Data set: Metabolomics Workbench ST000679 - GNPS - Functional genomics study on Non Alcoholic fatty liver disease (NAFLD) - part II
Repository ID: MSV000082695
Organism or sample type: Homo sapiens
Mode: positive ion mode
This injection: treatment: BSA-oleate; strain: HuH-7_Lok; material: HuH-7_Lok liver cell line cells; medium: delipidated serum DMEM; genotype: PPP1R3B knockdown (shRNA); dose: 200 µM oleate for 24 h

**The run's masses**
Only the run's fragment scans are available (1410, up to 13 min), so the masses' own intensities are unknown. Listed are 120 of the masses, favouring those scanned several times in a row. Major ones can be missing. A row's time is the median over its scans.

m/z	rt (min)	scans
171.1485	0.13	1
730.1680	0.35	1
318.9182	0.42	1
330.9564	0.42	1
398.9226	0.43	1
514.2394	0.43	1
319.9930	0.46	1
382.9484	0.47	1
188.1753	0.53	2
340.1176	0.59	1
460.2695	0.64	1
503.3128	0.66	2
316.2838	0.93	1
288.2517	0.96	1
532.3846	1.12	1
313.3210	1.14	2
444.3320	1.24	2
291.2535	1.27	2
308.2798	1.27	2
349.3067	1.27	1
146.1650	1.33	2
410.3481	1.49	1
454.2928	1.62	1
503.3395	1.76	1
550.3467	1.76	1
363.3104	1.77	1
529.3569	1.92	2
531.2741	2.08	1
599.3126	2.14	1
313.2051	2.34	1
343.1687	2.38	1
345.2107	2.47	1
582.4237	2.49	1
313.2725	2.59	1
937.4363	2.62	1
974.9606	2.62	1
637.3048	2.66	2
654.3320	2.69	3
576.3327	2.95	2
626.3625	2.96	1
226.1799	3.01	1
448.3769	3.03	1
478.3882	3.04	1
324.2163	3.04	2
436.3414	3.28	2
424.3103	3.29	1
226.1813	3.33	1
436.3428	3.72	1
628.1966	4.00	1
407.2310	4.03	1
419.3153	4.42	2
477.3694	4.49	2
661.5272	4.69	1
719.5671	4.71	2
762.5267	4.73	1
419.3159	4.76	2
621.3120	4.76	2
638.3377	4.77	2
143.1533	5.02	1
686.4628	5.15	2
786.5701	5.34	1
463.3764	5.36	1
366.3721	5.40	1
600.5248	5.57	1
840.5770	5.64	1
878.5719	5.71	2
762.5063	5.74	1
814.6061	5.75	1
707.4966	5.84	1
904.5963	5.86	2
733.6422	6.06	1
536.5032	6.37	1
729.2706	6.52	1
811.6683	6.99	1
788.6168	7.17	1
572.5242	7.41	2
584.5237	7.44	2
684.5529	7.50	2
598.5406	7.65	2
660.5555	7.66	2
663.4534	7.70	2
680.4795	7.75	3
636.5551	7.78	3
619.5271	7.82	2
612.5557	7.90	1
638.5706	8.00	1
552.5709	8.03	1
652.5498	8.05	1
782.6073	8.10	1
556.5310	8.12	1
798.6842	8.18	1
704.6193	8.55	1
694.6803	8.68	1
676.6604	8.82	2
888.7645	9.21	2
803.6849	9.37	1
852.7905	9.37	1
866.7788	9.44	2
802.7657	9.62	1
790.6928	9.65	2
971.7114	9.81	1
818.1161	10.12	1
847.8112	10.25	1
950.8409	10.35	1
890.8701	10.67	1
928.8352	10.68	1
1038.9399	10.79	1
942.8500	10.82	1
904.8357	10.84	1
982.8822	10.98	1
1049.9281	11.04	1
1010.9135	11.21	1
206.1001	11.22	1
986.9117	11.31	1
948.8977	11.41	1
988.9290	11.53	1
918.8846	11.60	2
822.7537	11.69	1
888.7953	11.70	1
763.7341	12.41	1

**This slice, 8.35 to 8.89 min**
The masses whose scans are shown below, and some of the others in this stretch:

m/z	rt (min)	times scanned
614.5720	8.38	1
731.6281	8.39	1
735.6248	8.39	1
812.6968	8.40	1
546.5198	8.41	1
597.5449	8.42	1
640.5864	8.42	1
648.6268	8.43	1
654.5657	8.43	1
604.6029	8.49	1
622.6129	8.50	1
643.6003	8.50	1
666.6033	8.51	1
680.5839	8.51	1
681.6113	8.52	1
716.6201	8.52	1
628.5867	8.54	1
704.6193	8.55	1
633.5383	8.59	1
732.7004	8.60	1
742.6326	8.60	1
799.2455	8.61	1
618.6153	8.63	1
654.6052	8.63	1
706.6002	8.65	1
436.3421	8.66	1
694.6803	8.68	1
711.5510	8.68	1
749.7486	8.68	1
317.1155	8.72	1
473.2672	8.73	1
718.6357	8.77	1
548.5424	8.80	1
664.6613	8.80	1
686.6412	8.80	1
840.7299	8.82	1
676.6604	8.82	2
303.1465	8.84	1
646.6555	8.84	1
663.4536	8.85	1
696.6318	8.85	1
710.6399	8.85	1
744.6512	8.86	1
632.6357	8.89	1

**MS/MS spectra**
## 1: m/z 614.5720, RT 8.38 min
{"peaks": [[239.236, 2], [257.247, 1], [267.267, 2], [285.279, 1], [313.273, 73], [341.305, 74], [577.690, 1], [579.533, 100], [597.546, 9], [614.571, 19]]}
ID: The fragments point to diacylglycerol: DG 16:0_18:0, C37H72O5, [M+NH4]+. The spectrum gives chain length, not branching or attachment site.
Fragment ions:
m/z 313.273 C19H37O3+
m/z 341.305 C21H41O3+
m/z 579.533 C37H71O4+
m/z 597.546 C37H73O5+
m/z 614.571 C37H76NO5+ precursor

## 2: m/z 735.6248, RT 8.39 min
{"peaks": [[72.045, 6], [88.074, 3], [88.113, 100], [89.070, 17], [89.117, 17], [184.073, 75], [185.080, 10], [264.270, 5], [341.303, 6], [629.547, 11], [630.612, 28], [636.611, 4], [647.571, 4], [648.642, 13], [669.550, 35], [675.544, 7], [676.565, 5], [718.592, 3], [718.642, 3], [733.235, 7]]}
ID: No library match. No confident formula. Low-mass fragments fit 89.070 C3H9N2O+, 88.113 C5H14N+, 72.045 C3H6NO+.

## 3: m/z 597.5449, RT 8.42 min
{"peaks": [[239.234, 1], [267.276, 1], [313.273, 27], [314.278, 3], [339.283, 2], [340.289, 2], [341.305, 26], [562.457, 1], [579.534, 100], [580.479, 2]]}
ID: Appears at about the same time as scan 1, and together they fit one molecule, C37H72O5, as [M+NH4]+ there and [M+H]+ here. That would make the ion C37H73O5+.
Fragment ions:
m/z 313.273 C19H37O3+
m/z 341.305 C21H41O3+
m/z 579.534 C37H71O4+

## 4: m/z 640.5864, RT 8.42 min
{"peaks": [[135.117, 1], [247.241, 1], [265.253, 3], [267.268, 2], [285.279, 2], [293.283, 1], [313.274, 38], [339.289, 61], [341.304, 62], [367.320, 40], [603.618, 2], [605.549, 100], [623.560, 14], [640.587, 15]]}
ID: diacylglycerol; DG 36:1; C39H74O5; [M+NH4]+.
Fragment ions:
m/z 313.274 C19H37O3+
m/z 339.289 C21H39O3+
m/z 341.304 C21H41O3+
m/z 367.320 C23H43O3+
m/z 605.549 C39H73O4+
m/z 623.560 C39H75O5+
m/z 640.587 C39H78NO5+ precursor

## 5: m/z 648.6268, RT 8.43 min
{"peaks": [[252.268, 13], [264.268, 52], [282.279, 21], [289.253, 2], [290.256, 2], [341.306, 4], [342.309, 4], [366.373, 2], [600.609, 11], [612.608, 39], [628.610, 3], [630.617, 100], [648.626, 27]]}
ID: Lipid: Cer 18:1;O2/24:1 (C42H81NO3, [M+H]+).
Fragment ions:
m/z 252.268 C17H34N+
m/z 264.268 C18H34N+
m/z 282.279 C18H36NO+
m/z 600.609 C41H78NO+
m/z 612.608 C42H78NO+
m/z 630.617 C42H80NO2+
m/z 648.626 C42H82NO3+ precursor

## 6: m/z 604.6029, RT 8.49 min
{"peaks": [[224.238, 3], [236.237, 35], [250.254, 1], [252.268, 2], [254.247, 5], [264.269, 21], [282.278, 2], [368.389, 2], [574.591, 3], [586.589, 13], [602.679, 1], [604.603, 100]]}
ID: Ion formula C40H78NO2+; adduct and structure open. (p = 0.99).
Fragment ions:
m/z 224.238 C15H30N+
m/z 236.237 C16H30N+
m/z 252.268 C17H34N+
m/z 254.247 C16H32NO+
m/z 264.269 C18H34N+
m/z 282.278 C18H36NO+
m/z 368.389 C24H50NO+
m/z 574.591 C39H76NO+
m/z 586.589 C40H76NO+
m/z 604.603 C40H78NO2+ precursor

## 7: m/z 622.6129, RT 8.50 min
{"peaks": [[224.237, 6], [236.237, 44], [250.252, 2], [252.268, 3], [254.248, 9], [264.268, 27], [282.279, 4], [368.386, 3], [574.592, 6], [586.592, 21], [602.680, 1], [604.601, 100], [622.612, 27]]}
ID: A weak lead: Cer 40:1;O2, C40H79NO3, [M+H]+. (p = 0.56).
Fragment ions:
m/z 224.237 C15H30N+
m/z 236.237 C16H30N+
m/z 254.248 C16H32NO+
m/z 264.268 C18H34N+
m/z 282.279 C18H36NO+
m/z 574.592 C39H76NO+
m/z 586.592 C40H76NO+
m/z 604.601 C40H78NO2+
m/z 622.612 C40H80NO3+ precursor

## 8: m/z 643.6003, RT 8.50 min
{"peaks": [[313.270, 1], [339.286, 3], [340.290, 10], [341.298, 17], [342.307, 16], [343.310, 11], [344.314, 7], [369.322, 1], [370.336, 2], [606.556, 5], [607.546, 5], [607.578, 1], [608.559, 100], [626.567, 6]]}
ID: Best ion formula, uncertain: C38H79N2O5+. (p = 0.69).
Fragment ions:
m/z 343.310 C23H39N2+
m/z 344.314 C20H42NO3+
m/z 608.559 C38H74NO4+
m/z 626.567 C38H76NO5+

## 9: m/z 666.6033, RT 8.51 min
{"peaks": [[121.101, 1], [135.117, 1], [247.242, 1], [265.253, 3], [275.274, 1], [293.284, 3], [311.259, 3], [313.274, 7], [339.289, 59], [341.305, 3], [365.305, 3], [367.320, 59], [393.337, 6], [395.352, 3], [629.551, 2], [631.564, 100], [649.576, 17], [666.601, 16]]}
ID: Fragments are those of a diacylglycerol. Mass fits DG 18:1_20:1, C41H76O5, as [M+NH4]+.
Fragment ions:
m/z 313.274 C19H37O3+
m/z 339.289 C21H39O3+
m/z 367.320 C23H43O3+
m/z 393.337 C25H45O3+
m/z 631.564 C41H75O4+
m/z 649.576 C41H77O5+
m/z 666.601 C41H80NO5+ precursor

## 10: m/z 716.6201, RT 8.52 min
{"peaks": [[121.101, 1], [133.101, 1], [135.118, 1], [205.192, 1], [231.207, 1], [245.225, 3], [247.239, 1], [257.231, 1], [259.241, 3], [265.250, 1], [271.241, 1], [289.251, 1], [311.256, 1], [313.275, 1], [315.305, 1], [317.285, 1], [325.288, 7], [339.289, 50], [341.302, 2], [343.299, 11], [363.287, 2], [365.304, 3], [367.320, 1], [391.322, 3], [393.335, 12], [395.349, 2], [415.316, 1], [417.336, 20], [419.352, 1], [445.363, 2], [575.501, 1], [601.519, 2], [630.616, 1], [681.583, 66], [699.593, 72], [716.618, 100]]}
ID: diacylglycerol; DG 18:1_24:4; C45H78O5; [M+NH4]+. Chain lengths come from the fragments; sn-positions and double-bond positions are open.
Fragment ions:
m/z 245.225 C18H29+
m/z 325.288 C24H37+
m/z 339.289 C21H39O3+
m/z 343.299 C24H39O+
m/z 393.335 C25H45O3+
m/z 417.336 C27H45O3+
m/z 681.583 C45H77O4+
m/z 699.593 C45H79O5+
m/z 716.618 C45H82NO5+ precursor

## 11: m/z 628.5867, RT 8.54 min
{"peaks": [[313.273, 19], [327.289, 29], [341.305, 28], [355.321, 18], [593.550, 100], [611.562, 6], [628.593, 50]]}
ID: Level 3: DG 35:0 | C38H74O5 | [M+NH4]+. Only the total of carbons and double bonds is known.
Fragment ions:
m/z 313.273 C19H37O3+
m/z 327.289 C20H39O3+
m/z 341.305 C21H41O3+
m/z 355.321 C22H43O3+
m/z 593.550 C38H73O4+
m/z 611.562 C38H75O5+
m/z 628.593 C38H78NO5+ precursor

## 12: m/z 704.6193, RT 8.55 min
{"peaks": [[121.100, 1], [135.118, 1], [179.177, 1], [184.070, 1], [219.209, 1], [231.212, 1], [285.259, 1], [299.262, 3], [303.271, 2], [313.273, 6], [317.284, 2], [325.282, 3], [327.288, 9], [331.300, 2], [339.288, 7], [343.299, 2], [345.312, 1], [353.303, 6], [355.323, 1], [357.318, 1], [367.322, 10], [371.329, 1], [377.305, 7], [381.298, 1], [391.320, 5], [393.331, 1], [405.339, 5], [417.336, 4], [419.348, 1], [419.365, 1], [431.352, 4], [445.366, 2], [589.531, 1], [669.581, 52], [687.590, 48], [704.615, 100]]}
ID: Likely formula C44H78O5 ([M+NH4]+, ion C44H82NO5+). (p = 0.98).
Fragment ions:
m/z 313.273 C19H37O3+
m/z 327.288 C20H39O3+
m/z 339.288 C21H39O3+
m/z 353.303 C22H41O3+
m/z 377.305 C24H41O3+
m/z 391.320 C25H43O3+
m/z 405.339 C26H45O3+
m/z 417.336 C27H45O3+
m/z 431.352 C28H47O3+
m/z 669.581 C44H77O4+
m/z 687.590 C44H79O5+
m/z 704.615 C44H82NO5+ precursor

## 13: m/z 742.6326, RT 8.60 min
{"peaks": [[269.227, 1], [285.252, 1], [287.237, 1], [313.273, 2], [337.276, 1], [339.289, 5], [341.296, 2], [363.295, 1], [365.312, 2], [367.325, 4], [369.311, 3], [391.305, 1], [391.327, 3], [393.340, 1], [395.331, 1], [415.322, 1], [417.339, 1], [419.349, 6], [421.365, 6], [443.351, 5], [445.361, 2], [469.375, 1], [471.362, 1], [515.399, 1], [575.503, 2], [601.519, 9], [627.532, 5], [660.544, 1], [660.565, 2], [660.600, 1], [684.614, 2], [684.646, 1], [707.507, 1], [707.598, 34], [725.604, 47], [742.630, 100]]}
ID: Best ion formula, uncertain: C47H84NO5+.
Fragment ions:
m/z 313.273 C19H37O3+
m/z 339.289 C21H39O3+
m/z 419.349 C27H47O3+
m/z 421.365 C27H49O3+
m/z 443.351 C29H47O3+
m/z 601.519 C39H69O4+
m/z 627.532 C41H71O4+
m/z 707.598 C47H79O4+
m/z 725.604 C47H81O5+
m/z 742.630 C47H84NO5+ precursor

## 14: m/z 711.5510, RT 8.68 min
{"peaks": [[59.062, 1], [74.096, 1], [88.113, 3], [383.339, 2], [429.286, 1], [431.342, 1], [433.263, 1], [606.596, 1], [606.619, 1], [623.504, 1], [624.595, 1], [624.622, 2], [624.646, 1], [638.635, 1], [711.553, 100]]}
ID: Best ion formula, uncertain: C43H76NaO6+. This ion alone may not settle the call.

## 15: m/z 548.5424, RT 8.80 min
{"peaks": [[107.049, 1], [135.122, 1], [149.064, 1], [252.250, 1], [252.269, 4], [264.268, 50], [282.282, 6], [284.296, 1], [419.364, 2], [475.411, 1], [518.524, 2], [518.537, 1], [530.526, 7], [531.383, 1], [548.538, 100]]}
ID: Cer 18:1;O2/18:0, C36H71NO3, [M+H-H2O]+; ceramide by its class-specific fragments. Double-bond positions are not determined.
Fragment ions:
m/z 252.269 C17H34N+
m/z 264.268 C18H34N+
m/z 530.526 C36H68NO+
m/z 548.538 C36H70NO2+ precursor

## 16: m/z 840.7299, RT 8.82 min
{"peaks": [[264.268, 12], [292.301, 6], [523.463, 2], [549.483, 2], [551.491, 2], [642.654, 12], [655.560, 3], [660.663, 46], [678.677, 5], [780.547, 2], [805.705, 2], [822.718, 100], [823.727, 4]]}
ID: Likely formula C50H97NO8 ([M+H]+, ion C50H98NO8+). (p = 0.99).
Fragment ions:
m/z 264.268 C18H34N+
m/z 292.301 C20H38N+
m/z 642.654 C44H84NO+
m/z 660.663 C44H86NO2+
m/z 678.677 C44H88NO3+
m/z 822.718 C50H96NO7+

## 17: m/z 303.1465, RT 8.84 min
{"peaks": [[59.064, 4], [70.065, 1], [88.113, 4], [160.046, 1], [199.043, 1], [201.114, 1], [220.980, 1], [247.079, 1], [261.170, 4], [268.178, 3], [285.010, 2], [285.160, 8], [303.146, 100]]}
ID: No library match. No confident formula. Low-mass fragments fit 88.113 C5H14N+, 70.065 C4H8N+.

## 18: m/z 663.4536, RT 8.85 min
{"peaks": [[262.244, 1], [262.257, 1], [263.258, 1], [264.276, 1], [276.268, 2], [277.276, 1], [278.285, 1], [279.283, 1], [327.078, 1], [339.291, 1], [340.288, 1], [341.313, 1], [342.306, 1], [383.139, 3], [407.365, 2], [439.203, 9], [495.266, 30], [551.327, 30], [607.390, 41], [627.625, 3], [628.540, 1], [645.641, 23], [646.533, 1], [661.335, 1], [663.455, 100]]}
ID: [M+H]+ of C42H63O4P; probably Tris(2,4-di-tert-butylphenyl)phosphate, CC(C)(C)c1ccc(OP(=O)(Oc2ccc(C(C)(C)C)cc2C(C)(C)C)Oc2ccc(C(C)(C)C)cc2C(C)(C)C)c(C(C)(C)C)c1 or a near isomer. (p = 0.72).
Chance of each structure for C42H63O4P [M+H]+:
Tris(2,4-di-tert-butylphenyl)phosphate, CC(C)(C)c1ccc(OP(=O)(Oc2ccc(C(C)(C)C)cc2C(C)(C)C)Oc2ccc(C(C)(C)C)cc2C(C)(C)C)c(C(C)(C)C)c1: 0.38
tris(3,5-ditert-butylphenyl) phosphate, CC(C)(C)c1cc(OP(=O)(Oc2cc(C(C)(C)C)cc(C(C)(C)C)c2)Oc2cc(C(C)(C)C)cc(C(C)(C)C)c2)cc(C(C)(C)C)c1: 0.04
not listed: 0.58
Fragment ions:
m/z 383.139 C22H24O4P+
m/z 439.203 C26H32O4P+
m/z 495.266 C30H40O4P+
m/z 551.327 C34H48O4P+
m/z 607.390 C38H56O4P+
m/z 663.455 C42H64O4P+ precursor

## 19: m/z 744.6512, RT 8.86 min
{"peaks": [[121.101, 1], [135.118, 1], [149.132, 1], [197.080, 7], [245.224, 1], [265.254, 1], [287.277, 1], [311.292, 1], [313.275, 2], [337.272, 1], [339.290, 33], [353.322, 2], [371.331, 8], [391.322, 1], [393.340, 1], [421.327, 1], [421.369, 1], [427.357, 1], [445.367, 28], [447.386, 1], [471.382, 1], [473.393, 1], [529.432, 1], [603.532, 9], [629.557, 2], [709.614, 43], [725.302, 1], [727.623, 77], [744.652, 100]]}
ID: Lipid: DG 18:1_26:4 (C47H82O5, [M+NH4]+).
Fragment ions:
m/z 197.080 C10H13O4+
m/z 339.290 C21H39O3+
m/z 371.331 C26H43O+
m/z 445.367 C29H49O3+
m/z 603.532 C39H71O4+
m/z 709.614 C47H81O4+
m/z 727.623 C47H83O5+
m/z 744.652 C47H86NO5+ precursor

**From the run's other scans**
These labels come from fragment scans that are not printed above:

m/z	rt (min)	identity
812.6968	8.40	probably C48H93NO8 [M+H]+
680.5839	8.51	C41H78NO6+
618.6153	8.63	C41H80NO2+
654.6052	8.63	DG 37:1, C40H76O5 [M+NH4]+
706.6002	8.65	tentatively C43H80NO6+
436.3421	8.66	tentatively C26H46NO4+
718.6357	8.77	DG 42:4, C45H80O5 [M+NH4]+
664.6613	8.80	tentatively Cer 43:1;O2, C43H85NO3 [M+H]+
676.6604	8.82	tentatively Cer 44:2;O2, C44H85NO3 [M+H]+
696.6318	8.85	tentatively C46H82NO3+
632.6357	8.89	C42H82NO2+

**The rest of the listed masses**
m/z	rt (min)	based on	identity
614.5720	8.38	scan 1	DG 16:0_18:0, C37H72O5 [M+NH4]+
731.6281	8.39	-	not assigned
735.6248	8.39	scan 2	not assigned
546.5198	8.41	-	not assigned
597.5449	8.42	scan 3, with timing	probably [M+H]+ of the molecule that gives 614.5720 (DG 16:0_18:0)
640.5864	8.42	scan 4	DG 36:1, C39H74O5 [M+NH4]+
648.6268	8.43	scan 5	Cer 18:1;O2/24:1, C42H81NO3 [M+H]+
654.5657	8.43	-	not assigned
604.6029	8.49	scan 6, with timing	probably [M+H-H2O]+ of the molecule that gives 622.6129 (tentatively Cer 40:1;O2)
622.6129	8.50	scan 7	tentatively Cer 40:1;O2, C40H79NO3 [M+H]+
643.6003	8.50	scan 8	tentatively C38H79N2O5+
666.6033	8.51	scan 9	DG 18:1_20:1, C41H76O5 [M+NH4]+
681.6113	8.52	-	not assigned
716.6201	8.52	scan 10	DG 18:1_24:4, C45H78O5 [M+NH4]+
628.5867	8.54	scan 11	DG 35:0, C38H74O5 [M+NH4]+
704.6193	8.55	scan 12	probably C44H78O5 [M+NH4]+
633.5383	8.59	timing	probably [M+Na]+ of the molecule that gives 628.5867 (DG 35:0)
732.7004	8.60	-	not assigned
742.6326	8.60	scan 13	tentatively C47H84NO5+
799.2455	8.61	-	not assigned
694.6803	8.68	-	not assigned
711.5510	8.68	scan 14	tentatively C43H76NaO6+
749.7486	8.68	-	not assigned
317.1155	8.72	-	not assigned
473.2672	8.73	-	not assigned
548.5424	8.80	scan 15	Cer 18:1;O2/18:0, C36H71NO3 [M+H-H2O]+
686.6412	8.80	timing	probably [M+Na]+ of the molecule that gives 664.6613 (tentatively Cer 43:1;O2)
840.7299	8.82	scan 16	probably C50H97NO8 [M+H]+
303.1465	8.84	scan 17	not assigned
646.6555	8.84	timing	probably [M+H-H2O]+ of the molecule that gives 664.6613 (tentatively Cer 43:1;O2)
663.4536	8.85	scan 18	likely Tris(2,4-di-tert-butylphenyl)phosphate or an isomer, C42H63O4P [M+H]+, usually a lab contaminant
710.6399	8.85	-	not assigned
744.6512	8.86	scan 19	DG 18:1_26:4, C47H82O5 [M+NH4]+

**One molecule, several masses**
- At 8.38 min, 2 masses probably come from one molecule, DG 16:0_18:0 (C37H72O5): 614.5720 [M+NH4]+ and 597.5449 [M+H]+.
- At 8.50 min, 2 masses probably come from one molecule, tentatively Cer 40:1;O2 (C40H79NO3): 622.6129 [M+H]+ and 604.6029 [M+H-H2O]+.
- At 8.54 min, 2 masses probably come from one molecule, DG 35:0 (C38H74O5): 628.5867 [M+NH4]+ and 633.5383 [M+Na]+.
- At 8.80 min, 3 masses probably come from one molecule, tentatively Cer 43:1;O2 (C43H85NO3): 664.6613 [M+H]+, 686.6412 [M+Na]+ and 646.6555 [M+H-H2O]+.